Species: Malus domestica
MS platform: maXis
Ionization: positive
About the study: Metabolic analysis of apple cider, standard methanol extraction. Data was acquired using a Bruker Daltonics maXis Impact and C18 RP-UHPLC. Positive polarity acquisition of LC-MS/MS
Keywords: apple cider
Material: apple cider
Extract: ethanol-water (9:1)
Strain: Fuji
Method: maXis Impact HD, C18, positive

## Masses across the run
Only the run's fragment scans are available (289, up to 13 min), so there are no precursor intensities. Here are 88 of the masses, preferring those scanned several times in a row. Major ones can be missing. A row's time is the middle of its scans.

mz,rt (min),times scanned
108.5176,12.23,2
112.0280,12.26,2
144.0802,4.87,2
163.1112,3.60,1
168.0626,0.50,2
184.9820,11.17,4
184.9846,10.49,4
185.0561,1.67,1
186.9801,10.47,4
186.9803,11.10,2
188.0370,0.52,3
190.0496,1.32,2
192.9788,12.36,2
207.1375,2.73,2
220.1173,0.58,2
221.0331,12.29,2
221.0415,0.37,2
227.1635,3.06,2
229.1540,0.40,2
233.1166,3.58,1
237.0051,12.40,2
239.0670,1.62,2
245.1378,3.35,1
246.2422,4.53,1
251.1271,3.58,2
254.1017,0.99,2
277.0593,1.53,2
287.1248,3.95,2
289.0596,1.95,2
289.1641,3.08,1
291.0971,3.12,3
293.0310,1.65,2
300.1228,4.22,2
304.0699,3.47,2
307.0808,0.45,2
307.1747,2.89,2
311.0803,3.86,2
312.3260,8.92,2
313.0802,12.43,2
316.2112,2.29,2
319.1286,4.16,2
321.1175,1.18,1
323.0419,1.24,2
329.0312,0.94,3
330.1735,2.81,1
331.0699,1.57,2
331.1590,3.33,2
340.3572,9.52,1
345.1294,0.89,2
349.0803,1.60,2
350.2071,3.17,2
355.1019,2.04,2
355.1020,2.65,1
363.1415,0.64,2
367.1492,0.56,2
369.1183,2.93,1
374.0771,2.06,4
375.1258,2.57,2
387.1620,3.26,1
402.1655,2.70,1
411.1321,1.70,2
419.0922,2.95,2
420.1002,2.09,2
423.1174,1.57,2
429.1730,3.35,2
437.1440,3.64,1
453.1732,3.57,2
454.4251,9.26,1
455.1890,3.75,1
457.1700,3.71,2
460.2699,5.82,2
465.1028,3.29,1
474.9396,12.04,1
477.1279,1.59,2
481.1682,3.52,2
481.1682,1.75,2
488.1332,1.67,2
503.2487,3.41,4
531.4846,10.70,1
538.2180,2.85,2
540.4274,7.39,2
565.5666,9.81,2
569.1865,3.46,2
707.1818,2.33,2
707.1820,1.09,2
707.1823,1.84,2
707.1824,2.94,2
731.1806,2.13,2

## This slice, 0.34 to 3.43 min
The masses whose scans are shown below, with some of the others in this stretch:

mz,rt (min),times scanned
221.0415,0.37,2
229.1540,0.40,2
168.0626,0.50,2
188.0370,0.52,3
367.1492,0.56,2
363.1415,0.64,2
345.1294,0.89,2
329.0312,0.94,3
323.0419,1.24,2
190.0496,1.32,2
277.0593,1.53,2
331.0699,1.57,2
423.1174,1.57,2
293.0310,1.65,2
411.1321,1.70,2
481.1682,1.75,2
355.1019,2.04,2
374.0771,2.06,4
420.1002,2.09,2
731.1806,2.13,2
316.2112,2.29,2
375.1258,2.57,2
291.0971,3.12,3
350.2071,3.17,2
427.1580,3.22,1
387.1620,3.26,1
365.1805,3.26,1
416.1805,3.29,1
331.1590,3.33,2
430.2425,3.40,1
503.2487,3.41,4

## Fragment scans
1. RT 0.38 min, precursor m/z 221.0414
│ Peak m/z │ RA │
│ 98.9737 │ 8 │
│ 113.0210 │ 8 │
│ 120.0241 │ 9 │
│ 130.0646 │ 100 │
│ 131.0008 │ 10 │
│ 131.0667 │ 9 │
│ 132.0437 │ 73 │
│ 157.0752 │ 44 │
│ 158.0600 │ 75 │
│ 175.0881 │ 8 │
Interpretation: No formula scored well. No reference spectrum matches.

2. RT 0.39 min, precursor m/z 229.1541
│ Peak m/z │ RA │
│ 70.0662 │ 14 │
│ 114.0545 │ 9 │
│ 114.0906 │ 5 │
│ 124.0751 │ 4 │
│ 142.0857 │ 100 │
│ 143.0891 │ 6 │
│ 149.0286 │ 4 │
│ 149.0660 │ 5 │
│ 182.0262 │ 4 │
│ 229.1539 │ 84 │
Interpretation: [M]+ of C11H21N2O3; best candidate, uncertain: Tmap, CC(C(=O)N1CCCC1C(=O)[O-])[N+](C)(C)C. This scan alone may not settle the call.
Peak formulas, by exact mass:
114.0545 C5H8NO2+
114.0906 C6H12NO+
124.0751 C7H10NO+
142.0857 C7H12NO2+ loss of C4H9NO
229.1539 precursor
Candidates for C11H20N2O3 [M]+, with the chance of each:
60% Tmap, CC(C(=O)N1CCCC1C(=O)[O-])[N+](C)(C)C
40% other

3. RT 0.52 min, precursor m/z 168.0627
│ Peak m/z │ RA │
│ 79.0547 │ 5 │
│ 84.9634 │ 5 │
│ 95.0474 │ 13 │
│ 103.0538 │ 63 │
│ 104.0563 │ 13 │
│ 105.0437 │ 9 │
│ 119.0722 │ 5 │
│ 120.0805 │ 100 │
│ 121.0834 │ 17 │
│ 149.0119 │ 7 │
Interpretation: Composition C6H11NNaO3+; not identified further. This ion alone may not settle the call. Much of the strong signal is not assigned to this ion.

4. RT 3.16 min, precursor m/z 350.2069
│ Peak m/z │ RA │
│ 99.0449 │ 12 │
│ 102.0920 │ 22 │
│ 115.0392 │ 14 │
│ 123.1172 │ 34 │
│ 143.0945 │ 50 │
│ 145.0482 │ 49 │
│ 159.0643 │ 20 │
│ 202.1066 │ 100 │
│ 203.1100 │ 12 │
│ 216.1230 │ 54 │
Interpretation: C18H28N3O4+; most likely C18H27N3O4 as [M+H]+. No structure assigned. This scan alone may not settle the call.
Peak formulas, by exact mass:
102.0920 C5H12NO+
115.0392 C5H7O3+
123.1172 C9H15+
145.0482 C6H9O4+
159.0643 C7H11O4+
202.1066 C9H16NO4+
216.1230 C10H18NO4+

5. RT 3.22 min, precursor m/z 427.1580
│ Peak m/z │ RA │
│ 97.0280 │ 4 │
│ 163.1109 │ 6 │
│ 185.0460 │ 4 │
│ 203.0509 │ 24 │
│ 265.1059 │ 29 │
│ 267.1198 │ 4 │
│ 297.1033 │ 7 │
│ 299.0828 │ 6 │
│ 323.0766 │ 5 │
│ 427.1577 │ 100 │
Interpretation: C18H28NaO10+; most likely C18H28O10 as [M+Na]+. No structure assigned.

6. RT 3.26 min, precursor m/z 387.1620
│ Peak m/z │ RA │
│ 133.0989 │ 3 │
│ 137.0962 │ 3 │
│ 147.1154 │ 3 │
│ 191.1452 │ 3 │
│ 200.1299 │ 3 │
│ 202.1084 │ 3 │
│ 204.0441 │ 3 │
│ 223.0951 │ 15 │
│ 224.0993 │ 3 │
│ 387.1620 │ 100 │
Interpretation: Composition C16H28NaO9+; not identified further. This ion alone may not settle the call.

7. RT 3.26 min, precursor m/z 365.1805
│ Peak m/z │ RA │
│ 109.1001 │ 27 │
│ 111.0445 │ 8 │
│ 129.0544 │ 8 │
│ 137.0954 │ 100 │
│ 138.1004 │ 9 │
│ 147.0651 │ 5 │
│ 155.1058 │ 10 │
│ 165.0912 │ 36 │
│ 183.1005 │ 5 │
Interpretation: C16H29O9+; most likely C16H28O9 as [M+H]+. No structure assigned.
Peak formulas, by exact mass:
109.1001 C8H13+
111.0445 C6H7O2+
129.0544 C6H9O3+
137.0954 C9H13O+
147.0651 C6H11O4+
155.1058 C9H15O2+
165.0912 C10H13O2+
183.1005 C10H15O3+
Candidates for C16H28O9 [M+H]+, with the chance of each:
12% CC(=CCCC(C)CC(=O)O)C(=O)OCC(O)C(O)C(O)C(O)CO (in silico)
88% other

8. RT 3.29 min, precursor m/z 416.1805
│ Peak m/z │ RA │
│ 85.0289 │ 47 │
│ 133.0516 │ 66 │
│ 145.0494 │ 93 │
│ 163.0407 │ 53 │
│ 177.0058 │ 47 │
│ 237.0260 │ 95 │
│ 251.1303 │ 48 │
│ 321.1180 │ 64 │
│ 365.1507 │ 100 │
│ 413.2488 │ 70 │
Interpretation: Tentative composition C19H27N3NaO6+. This ion alone may not settle the call.
Peak formulas, by exact mass:
85.0289 C4H5O2+
133.0516 C8H7NO+•
145.0494 C6H9O4+
237.0260 C10H7NO6+•
251.1303 C17H17NO+•
321.1180 C14H20NNaO6+•

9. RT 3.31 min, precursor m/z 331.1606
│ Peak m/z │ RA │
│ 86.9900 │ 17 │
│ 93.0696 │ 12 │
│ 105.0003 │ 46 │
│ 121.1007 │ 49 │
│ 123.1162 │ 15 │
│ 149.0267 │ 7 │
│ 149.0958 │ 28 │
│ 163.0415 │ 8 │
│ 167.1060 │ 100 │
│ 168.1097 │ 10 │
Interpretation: Small ions: 149.0958 C10H13O+, 123.1162 C9H15+, 121.1007 C9H13+, 93.0696 C7H9+. No formula scored well. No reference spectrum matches.

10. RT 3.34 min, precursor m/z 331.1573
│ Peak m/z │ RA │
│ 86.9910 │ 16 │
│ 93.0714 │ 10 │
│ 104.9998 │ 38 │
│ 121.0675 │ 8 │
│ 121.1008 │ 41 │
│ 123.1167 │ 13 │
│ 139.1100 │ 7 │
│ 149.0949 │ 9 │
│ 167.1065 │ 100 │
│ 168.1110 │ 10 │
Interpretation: Small ions: 167.1065 C10H15O2+, 123.1167 C9H15+, 121.1008 C9H13+. No formula scored well. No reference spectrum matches.

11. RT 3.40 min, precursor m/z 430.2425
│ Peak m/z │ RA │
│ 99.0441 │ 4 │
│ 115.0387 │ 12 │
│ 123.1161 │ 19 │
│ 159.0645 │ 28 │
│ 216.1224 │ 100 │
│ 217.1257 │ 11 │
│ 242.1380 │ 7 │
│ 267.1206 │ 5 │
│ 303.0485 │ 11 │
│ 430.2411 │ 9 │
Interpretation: Likely COC(=O)CCC(=O)OCCN1C(C)(C)CC(OC(=O)CCC(=O)OC)CC1(C)C (C21H35NO8, [M+H]+). Likely class: Carboxylic acids and derivatives.
Peak formulas, by exact mass:
99.0441 C5H7O2+
115.0387 C5H7O3+ from *C(=O)CCC(=O)OC
123.1161 C9H15+
159.0645 C7H11O4+ from *CCOC(=O)CCC(=O)OC
216.1224 C10H18NO4+
242.1380 C12H20NO4+
430.2411 precursor
Candidates for C21H35NO8 [M+H]+, with the chance of each:
78% COC(=O)CCC(=O)OCCN1C(C)(C)CC(OC(=O)CCC(=O)OC)CC1(C)C
22% other

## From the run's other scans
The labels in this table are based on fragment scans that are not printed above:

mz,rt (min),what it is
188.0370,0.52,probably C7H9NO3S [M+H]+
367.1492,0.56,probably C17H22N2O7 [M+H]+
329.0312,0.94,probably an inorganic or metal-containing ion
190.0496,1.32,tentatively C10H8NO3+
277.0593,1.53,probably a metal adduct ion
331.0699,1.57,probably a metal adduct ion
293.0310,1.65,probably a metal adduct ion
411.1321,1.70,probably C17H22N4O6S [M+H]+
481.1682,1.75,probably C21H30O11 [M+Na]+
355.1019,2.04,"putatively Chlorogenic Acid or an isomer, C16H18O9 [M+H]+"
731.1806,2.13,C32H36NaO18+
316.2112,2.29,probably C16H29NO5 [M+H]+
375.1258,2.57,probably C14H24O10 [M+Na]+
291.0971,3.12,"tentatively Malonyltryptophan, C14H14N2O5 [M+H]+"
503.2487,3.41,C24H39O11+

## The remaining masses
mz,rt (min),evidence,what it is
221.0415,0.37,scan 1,not assigned
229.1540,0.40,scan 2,"tentatively Tmap, C11H21N2O3 [M]+"
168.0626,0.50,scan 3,probably C6H11NNaO3+ (the spectrum may be mixed)
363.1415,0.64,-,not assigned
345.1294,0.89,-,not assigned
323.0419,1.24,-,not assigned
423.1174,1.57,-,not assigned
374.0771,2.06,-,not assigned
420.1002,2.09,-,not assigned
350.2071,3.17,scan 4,probably C18H27N3O4 [M+H]+
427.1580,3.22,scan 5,probably C18H28O10 [M+Na]+
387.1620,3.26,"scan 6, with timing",probably [M+Na]+ of the molecule that gives 365.1805 (C16H28O9)
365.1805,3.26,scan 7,probably C16H28O9 [M+H]+
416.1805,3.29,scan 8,tentatively C19H27N3NaO6+
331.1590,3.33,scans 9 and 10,not assigned
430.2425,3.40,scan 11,"likely COC(=O)CCC(=O)OCCN1C(C)(C)CC(OC(=O)CCC(=O)OC)CC1(C)C, C21H35NO8 [M+H]+, usually a lab contaminant"

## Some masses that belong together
- At 3.26 min, 2 masses probably come from one molecule, C16H28O9: 365.1805 [M+H]+ and 387.1620 [M+Na]+.